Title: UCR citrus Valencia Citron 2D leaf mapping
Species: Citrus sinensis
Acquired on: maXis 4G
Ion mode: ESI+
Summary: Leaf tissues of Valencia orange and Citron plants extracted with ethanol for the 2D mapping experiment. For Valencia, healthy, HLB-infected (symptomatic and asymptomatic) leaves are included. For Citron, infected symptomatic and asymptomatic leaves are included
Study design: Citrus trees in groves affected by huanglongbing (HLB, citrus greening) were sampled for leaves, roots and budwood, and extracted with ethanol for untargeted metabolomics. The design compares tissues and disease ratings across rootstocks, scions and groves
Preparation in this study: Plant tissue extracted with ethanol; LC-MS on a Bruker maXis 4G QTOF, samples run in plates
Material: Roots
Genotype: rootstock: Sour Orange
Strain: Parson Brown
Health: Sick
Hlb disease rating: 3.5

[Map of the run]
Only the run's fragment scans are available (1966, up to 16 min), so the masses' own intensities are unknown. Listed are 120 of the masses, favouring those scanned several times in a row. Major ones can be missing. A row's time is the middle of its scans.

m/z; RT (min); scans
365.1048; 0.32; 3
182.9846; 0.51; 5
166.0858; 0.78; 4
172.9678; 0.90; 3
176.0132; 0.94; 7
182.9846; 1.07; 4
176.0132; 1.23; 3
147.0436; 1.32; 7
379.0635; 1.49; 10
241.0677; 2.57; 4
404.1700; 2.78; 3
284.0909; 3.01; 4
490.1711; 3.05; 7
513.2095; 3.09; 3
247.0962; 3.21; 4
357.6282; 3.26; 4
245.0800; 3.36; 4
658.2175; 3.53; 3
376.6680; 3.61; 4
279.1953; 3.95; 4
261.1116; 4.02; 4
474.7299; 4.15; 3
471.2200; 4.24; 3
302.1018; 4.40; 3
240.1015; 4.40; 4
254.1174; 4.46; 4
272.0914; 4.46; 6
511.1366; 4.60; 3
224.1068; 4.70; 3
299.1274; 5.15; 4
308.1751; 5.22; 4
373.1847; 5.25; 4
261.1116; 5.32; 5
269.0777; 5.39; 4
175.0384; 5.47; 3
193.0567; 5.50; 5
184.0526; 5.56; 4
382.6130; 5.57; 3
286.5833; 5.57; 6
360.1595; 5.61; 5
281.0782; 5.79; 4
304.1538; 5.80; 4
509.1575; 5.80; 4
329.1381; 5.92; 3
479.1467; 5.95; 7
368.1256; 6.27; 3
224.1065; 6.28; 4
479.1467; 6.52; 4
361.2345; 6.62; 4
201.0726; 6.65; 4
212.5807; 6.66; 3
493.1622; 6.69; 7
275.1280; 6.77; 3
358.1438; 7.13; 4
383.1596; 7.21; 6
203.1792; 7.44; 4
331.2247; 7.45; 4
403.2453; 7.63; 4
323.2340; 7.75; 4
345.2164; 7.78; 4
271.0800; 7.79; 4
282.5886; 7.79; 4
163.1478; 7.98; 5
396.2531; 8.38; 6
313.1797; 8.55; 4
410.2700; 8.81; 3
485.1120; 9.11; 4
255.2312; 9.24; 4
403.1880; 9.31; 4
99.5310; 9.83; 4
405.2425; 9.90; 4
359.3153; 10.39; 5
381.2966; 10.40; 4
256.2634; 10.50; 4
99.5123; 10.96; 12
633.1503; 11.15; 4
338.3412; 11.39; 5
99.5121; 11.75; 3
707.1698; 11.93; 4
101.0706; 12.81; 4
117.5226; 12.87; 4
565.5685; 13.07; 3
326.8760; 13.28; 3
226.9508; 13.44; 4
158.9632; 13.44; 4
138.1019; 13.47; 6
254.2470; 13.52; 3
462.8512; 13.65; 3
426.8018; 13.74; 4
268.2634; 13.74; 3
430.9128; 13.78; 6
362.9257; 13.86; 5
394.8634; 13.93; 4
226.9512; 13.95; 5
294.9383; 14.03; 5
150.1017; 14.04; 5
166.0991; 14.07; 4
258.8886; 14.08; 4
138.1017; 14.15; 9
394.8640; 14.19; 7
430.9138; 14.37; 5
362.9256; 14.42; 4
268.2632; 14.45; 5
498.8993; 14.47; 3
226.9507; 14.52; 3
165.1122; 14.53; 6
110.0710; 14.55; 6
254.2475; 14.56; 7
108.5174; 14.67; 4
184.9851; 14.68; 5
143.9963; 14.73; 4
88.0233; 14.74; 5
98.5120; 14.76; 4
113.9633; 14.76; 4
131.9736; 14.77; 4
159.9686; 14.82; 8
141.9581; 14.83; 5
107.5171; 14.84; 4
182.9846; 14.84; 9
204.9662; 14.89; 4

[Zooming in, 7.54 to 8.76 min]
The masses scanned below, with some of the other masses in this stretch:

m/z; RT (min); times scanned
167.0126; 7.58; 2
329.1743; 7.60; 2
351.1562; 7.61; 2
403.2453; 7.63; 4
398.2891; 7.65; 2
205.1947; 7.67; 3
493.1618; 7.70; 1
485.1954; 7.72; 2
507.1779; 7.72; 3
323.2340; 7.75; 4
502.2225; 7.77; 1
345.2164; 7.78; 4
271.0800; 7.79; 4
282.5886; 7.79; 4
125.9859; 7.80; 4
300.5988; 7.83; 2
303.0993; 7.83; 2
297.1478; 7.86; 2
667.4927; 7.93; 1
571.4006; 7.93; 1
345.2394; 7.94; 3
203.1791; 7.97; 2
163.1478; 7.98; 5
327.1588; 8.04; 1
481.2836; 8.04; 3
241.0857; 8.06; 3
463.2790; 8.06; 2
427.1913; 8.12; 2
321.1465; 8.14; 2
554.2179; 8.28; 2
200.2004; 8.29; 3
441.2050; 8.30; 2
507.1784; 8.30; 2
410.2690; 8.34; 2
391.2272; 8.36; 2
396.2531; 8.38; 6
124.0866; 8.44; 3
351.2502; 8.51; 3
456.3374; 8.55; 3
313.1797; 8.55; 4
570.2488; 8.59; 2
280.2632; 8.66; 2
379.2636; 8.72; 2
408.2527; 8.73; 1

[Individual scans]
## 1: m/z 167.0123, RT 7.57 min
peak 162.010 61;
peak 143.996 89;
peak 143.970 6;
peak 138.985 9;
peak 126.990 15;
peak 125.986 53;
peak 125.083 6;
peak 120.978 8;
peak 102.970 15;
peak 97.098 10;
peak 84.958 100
Likely inorganic or metal-containing ion.

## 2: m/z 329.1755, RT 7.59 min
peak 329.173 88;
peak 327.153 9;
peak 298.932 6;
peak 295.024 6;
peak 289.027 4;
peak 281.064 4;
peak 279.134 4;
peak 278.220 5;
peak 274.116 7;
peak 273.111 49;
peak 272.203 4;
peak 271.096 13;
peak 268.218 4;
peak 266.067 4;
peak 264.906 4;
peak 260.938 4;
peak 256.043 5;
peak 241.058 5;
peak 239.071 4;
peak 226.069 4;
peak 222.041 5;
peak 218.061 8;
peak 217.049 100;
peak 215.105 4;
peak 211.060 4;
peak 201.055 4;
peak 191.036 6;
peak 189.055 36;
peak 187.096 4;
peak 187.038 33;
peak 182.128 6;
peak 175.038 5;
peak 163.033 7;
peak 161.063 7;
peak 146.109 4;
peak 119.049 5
C20H25O4+; most likely C20H24O4 as [M+H]+. No structure assigned.
Ranked candidates for C20H24O4 [M+H]+:
- CC(C)=CCc1c(O)c(CC=C(C)C)c2oc(C)cc(=O)c2c1O: 0.14
- none of these: 0.86
Peak assignments:
- 119.049: C8H7O+
- 175.038: C10H7O3+
- 187.038: C11H7O3+
- 189.055: C11H9O3+
- 215.105: C14H15O2+
- 217.049: C12H9O4+
- 271.096: C16H15O4+ (C4H10 lost)
- 273.111: C16H17O4+ (C4H8 lost)
- 329.173: precursor

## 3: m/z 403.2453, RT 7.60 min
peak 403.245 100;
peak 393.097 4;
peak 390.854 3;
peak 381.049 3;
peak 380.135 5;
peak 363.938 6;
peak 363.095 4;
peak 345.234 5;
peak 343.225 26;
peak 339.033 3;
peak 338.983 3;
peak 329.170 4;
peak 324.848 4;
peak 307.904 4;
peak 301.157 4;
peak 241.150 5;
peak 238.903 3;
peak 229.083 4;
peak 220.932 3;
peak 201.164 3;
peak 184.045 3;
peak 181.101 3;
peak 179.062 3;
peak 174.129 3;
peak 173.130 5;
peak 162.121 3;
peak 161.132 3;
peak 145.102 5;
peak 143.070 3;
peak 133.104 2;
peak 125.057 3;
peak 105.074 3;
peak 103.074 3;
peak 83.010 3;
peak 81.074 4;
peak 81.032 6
Ion formula probably C22H36NaO5+.
Peak assignments:
- 83.010: C2H4NaO2+
- 103.074: C5H11O2+
- 125.057: C5H10NaO2+
- 143.070: C7H11O3+
- 145.102: C11H13+
- 161.132: C12H17+
- 181.101: C14H13+
- 201.164: C15H21+
- 229.083: C12H14NaO3+
- 329.170: C18H26NaO4+ (C4H10O lost)
- 403.245: precursor

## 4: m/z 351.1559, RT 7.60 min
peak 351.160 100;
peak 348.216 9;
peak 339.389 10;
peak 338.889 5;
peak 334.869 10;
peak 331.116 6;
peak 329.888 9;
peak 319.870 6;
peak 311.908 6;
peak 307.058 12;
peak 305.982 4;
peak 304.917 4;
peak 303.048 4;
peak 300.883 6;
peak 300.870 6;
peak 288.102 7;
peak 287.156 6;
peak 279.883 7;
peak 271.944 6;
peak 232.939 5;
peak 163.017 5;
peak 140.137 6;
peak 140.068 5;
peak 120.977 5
Comes out with scan 2, and the two masses fit one molecule, C20H24O4, as [M+H]+ there and [M+Na]+ here. That would make the ion C20H24NaO4+.

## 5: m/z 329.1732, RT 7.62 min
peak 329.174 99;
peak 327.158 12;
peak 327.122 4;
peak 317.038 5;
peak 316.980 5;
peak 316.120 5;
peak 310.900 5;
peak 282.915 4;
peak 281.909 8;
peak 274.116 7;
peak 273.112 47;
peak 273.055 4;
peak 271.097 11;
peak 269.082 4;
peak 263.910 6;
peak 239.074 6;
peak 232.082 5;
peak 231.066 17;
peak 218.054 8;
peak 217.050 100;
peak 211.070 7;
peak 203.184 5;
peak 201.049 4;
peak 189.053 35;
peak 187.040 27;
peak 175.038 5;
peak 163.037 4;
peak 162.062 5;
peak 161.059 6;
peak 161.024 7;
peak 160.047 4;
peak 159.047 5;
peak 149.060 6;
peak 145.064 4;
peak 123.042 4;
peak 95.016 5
C20H25O4+; most likely C20H24O4 as [M+H]+. No structure assigned.
Peak assignments:
- 145.064: C10H9O+
- 149.060: C9H9O2+
- 161.024: C9H5O3+
- 161.059: C10H9O2+
- 175.038: C10H7O3+
- 187.040: C11H7O3+
- 217.050: C12H9O4+
- 231.066: C13H11O4+ (C7H14 lost)
- 271.097: C16H15O4+ (C4H10 lost)
- 273.112: C16H17O4+ (C4H8 lost)
- 329.174: precursor

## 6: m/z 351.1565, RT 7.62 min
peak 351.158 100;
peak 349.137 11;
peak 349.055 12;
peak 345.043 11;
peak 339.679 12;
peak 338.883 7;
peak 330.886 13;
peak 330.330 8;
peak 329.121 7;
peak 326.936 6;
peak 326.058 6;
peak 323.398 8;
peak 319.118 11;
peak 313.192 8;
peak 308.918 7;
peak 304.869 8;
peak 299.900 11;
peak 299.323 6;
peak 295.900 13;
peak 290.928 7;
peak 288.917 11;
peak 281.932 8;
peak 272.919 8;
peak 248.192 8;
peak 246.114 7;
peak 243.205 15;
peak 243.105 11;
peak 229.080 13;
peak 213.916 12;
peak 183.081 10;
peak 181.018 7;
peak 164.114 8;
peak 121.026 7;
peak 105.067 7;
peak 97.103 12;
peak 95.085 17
Elutes with scan 2, and the two masses fit one molecule, C20H24O4, as [M+H]+ there and [M+Na]+ here. The ion is then C20H24NaO4+.

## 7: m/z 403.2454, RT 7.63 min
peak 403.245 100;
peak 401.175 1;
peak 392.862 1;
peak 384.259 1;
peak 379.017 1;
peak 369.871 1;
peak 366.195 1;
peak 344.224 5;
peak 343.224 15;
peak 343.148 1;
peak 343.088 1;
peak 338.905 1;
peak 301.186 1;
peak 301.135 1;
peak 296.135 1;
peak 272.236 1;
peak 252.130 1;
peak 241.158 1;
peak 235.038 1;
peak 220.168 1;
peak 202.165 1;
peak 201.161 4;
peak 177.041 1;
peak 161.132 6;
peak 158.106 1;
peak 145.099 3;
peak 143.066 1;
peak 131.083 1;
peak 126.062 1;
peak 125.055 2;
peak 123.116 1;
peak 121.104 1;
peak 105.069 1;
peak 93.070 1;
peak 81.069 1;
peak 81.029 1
Ion formula probably C22H36NaO5+.
Peak assignments:
- 93.070: C7H9+
- 161.132: C12H17+
- 241.158: C15H22NaO+
- 343.224: C20H32NaO3+ (C2H4O2 lost)
- 403.245: precursor

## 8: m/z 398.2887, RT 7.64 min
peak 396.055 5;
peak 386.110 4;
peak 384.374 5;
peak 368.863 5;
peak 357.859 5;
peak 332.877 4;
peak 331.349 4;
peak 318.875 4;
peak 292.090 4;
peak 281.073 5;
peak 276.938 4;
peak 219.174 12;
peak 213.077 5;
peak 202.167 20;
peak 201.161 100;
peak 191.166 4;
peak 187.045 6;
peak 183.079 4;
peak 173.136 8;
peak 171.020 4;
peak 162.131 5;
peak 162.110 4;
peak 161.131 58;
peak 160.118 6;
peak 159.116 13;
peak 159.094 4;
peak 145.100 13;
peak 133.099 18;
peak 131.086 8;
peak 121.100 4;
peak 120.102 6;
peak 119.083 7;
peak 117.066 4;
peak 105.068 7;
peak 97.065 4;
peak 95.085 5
Ion formula probably C22H40NO5+. A better scan would help confirm this. Some main peaks are unassigned, so the spectrum may be mixed.

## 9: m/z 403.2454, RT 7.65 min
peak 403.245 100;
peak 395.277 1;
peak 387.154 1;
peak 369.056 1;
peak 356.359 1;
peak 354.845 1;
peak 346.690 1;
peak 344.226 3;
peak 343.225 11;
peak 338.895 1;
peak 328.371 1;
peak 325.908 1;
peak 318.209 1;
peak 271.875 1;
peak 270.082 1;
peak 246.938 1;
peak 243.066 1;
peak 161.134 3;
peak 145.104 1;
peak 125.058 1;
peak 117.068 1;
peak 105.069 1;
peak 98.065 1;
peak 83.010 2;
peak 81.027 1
Ion formula probably C22H36NaO5+.
Ranked candidates for C22H36O5 [M+Na]+:
- CC(=O)OC1CCC2(C)CC23CCC2CC(C)(C(O)CO)CC(O)C2(C)C13: 0.08
- CC(=O)OC1CC(C)(O)C(CCC(C)=CC(=O)O)C2(C)CCCC(C)(C)C12: 0.06
- COC(=O)C1CCC2C3(C)CCCC(C)(C)C3CC(OC(C)=O)C2(C)C1O: 0.04
- none of these: 0.82
Peak assignments:
- 83.010: C2H4NaO2+
- 105.069: C8H9+
- 161.134: C12H17+
- 343.225: C20H32NaO3+ (C2H4O2 lost)
- 403.245: precursor

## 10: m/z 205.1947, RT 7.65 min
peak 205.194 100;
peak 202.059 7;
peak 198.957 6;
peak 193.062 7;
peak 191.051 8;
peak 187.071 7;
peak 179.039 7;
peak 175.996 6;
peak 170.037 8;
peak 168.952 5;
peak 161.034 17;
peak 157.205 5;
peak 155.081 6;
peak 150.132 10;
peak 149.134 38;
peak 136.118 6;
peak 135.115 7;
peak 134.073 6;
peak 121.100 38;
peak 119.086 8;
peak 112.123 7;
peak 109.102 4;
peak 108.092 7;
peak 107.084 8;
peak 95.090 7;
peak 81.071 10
Composition C15H25+; not identified further.

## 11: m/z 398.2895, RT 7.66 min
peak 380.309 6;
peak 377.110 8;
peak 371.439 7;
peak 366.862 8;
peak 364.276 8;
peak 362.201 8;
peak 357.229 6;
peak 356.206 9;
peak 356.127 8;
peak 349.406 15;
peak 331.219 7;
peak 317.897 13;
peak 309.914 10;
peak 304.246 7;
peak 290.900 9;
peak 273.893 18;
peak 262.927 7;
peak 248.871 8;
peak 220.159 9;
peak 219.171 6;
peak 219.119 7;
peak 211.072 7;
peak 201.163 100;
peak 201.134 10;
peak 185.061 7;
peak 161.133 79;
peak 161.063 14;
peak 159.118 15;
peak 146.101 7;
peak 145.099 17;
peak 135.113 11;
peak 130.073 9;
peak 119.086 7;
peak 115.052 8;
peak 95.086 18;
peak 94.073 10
Ion formula probably C22H40NO5+.
Peak assignments:
- 95.086: C7H11+
- 119.086: C9H11+
- 159.118: C12H15+
- 161.133: C12H17+
- 185.061: C12H9O2+
- 201.163: C15H21+
- 304.246: C16H34NO4+ (C6H6O lost)

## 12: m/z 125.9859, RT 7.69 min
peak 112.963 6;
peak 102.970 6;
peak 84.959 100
Likely inorganic or metal-containing ion.

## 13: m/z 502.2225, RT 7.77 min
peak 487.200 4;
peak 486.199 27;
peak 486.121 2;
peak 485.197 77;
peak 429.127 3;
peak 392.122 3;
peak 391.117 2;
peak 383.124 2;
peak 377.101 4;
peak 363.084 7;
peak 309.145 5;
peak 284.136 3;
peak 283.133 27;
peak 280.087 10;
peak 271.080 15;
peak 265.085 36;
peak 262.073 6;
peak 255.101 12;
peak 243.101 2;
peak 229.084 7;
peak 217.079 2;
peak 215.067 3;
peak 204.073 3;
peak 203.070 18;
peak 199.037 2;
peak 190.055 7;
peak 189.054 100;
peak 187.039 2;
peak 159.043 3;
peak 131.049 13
C30H32NO6+; most likely C30H28O6 as [M+NH4]+. No structure assigned.
Peak assignments:
- 131.049: C9H7O+
- 189.054: C11H9O3+
- 203.070: C12H11O3+
- 229.084: C14H13O3+
- 255.101: C16H15O3+
- 262.073: C13H12NO5+
- 265.085: C17H13O3+
- 283.133: C18H19O3+
- 309.145: C20H21O3+
- 363.084: C21H15O6+
- 485.197: C30H29O6+ (NH3 lost)

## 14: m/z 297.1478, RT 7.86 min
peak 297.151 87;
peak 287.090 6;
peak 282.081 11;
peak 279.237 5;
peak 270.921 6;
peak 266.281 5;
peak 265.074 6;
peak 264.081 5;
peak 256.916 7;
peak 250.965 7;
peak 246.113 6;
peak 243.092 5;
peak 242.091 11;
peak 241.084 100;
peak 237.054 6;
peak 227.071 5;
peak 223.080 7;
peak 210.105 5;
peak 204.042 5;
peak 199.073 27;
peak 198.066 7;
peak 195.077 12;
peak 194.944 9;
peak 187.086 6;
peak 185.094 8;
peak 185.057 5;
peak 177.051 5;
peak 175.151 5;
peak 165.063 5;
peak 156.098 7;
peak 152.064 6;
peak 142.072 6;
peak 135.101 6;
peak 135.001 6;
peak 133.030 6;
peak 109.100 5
Ion formula probably C19H21O3+.
Peak assignments:
- 109.100: C8H13+
- 133.030: C8H5O2+
- 185.094: C13H13O+
- 199.073: C13H11O2+ (C6H10O lost)
- 227.071: C14H11O3+ (C5H10 lost)
- 241.084: C15H13O3+ (C4H8 lost)
- 297.151: precursor

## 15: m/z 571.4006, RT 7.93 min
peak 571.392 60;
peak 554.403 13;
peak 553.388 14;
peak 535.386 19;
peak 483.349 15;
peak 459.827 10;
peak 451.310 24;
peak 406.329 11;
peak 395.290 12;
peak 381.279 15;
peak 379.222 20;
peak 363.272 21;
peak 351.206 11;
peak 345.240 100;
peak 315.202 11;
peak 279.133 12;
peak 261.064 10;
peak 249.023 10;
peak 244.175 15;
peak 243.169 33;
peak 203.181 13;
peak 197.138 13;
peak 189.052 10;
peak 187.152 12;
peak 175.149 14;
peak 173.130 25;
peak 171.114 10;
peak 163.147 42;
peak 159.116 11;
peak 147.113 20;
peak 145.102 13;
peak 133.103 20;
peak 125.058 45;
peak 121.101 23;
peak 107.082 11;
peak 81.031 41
Neutral losses: H2O to 553.388. By mass alone: 145.102 C11H13+, 121.101 C9H13+.

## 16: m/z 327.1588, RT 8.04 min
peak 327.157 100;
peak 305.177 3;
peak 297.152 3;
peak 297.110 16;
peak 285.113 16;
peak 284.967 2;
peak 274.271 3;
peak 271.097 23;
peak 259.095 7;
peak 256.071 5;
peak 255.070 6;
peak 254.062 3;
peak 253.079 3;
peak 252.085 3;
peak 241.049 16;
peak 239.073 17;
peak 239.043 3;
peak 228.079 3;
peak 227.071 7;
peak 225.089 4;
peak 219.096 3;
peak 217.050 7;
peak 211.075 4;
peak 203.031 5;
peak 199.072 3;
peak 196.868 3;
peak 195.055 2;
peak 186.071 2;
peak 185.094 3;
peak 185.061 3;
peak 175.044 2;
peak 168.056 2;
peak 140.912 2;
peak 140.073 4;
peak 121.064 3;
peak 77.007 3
Composition C20H23O4+; not identified further.
Ranked candidates for C20H22O4 [M+H]+:
- Dentatin, C=CC(C)(C)c1c2c(c(OC)c3ccc(=O)oc13)C=CC(C)(C)O2: 0.24
- C=CCc1cc(OC)c(O)c(-c2cc(CC=C)c(O)c(OC)c2)c1: 0.08
- C=CCc1cc(O)c(O)c(-c2cc(CC=C)cc(OC)c2OC)c1: 0.06
- none of these: 0.62
Peak assignments:
- 121.064: C8H9O+
- 185.061: C12H9O2+
- 185.094: C13H13O+
- 211.075: C14H11O2+
- 217.050: C12H9O4+
- 225.089: C15H13O2+
- 227.071: C14H11O3+
- 241.049: C14H9O4+ (C6H14 lost)
- 259.095: C15H15O4+ (C5H8 lost)
- 271.097: C16H15O4+ (C4H8 lost)
- 285.113: C17H17O4+ (C3H6 lost)
- 297.110: C18H17O4+ (C2H6 lost)
- 327.157: precursor

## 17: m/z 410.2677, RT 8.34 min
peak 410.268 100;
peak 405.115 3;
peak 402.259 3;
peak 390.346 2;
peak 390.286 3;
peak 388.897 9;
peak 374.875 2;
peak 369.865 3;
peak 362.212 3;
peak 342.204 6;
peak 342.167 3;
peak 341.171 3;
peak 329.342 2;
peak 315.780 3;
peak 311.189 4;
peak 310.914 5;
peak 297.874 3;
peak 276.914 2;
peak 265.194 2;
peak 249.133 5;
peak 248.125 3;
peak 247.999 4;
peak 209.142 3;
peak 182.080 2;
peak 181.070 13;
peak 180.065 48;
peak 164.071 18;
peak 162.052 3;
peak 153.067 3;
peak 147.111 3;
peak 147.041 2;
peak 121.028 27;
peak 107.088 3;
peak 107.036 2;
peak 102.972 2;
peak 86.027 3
Ranked ion formulas (unconfirmed): C19H41NO6P+ 0.16. Neutral losses: C5H8 to 342.204.

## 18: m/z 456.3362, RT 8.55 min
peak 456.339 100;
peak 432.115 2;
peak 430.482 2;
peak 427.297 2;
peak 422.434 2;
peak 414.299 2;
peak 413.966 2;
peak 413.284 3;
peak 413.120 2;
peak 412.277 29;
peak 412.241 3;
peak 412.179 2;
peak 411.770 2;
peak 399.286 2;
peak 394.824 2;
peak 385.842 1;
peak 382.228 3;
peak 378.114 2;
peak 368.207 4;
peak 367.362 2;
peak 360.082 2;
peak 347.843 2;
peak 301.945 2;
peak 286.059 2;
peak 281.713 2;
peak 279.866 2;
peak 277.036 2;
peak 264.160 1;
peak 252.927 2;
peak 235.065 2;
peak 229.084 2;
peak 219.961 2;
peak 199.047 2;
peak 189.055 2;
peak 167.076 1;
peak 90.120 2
C31H42N3+; most likely C31H42N3 as [M]+. No structure assigned.
Ranked candidates for C31H42N3 [M]+:
- ethyl violet, CCN(CC)c1ccc(C(=C2C=CC(=[N+](CC)CC)C=C2)c2ccc(N(CC)CC)cc2)cc1: 0.49
- none of these: 0.51
Peak assignments:
- 412.277: C28H34N3+ (C3H8 lost)
- 456.339: precursor

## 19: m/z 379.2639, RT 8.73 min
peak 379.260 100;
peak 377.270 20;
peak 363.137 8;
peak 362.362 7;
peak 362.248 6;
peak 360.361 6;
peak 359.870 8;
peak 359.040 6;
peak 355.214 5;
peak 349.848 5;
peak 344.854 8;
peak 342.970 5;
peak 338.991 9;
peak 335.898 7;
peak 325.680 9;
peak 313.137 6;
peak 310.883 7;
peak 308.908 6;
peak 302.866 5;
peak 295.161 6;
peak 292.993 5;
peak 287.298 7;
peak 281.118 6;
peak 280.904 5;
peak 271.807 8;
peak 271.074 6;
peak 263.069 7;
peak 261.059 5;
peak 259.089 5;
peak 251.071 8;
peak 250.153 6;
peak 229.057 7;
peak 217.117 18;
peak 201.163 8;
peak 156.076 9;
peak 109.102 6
Ion formula probably C24H36NaO2+. This ion alone may not settle the call.

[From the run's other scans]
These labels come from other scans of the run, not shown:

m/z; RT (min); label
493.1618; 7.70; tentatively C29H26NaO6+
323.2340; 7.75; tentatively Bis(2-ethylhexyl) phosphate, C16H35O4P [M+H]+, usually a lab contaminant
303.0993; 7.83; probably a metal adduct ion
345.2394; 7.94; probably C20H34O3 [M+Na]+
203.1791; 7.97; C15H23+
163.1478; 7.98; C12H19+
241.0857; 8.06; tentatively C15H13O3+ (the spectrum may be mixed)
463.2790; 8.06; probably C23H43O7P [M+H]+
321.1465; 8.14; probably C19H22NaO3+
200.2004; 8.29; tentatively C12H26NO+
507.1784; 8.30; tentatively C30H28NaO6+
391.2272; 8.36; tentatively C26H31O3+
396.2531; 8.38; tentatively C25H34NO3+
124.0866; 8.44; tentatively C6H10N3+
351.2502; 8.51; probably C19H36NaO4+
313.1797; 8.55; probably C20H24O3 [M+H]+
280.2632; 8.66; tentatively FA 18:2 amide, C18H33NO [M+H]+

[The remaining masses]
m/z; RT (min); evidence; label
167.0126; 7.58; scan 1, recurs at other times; probably an inorganic or metal-containing ion (perhaps background, or a peak's tail)
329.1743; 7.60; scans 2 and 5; probably C20H24O4 [M+H]+
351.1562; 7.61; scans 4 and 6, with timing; probably [M+Na]+ of the molecule that gives 329.1743 (C20H24O4)
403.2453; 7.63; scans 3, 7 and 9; tentatively C22H36NaO5+
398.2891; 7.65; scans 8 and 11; tentatively C22H40NO5+ (the spectrum may be mixed)
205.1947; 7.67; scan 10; probably C15H25+
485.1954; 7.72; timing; probably [M+H]+ of the molecule that gives 502.2225 (C30H28O6)
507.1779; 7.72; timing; probably [M+Na]+ of the molecule that gives 502.2225 (C30H28O6)
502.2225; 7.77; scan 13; probably C30H28O6 [M+NH4]+
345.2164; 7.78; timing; probably [M+Na]+ of the molecule that gives 323.2340 (tentatively Bis(2-ethylhexyl) phosphate), usually a lab contaminant
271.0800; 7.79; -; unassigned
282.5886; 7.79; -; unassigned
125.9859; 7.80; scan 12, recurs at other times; probably an inorganic or metal-containing ion (perhaps background, or a peak's tail)
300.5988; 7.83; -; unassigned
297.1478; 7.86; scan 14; tentatively C19H21O3+
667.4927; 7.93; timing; probably [2M+Na]+ of the molecule that gives 345.2394 (C20H34O3)
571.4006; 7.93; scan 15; unassigned
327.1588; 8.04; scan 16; C20H23O4+
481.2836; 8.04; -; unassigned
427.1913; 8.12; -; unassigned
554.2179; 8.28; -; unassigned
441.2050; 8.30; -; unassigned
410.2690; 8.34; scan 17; unassigned
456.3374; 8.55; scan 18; probably C31H42N3 [M]+
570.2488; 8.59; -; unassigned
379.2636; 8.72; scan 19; tentatively C24H36NaO2+
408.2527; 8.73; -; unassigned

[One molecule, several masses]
- At 7.60 min, 2 masses probably come from one molecule, C20H24O4: 329.1743 [M+H]+ and 351.1562 [M+Na]+.
- At 7.75 min, 2 masses probably come from one molecule, tentatively Bis(2-ethylhexyl) phosphate (C16H35O4P), usually a lab contaminant: 323.2340 [M+H]+ and 345.2164 [M+Na]+.
- At 7.77 min, 3 masses probably come from one molecule, C30H28O6: 502.2225 [M+NH4]+, 485.1954 [M+H]+ and 507.1779 [M+Na]+.
- At 7.94 min, 2 masses probably come from one molecule, C20H34O3: 345.2394 [M+Na]+ and 667.4927 [2M+Na]+.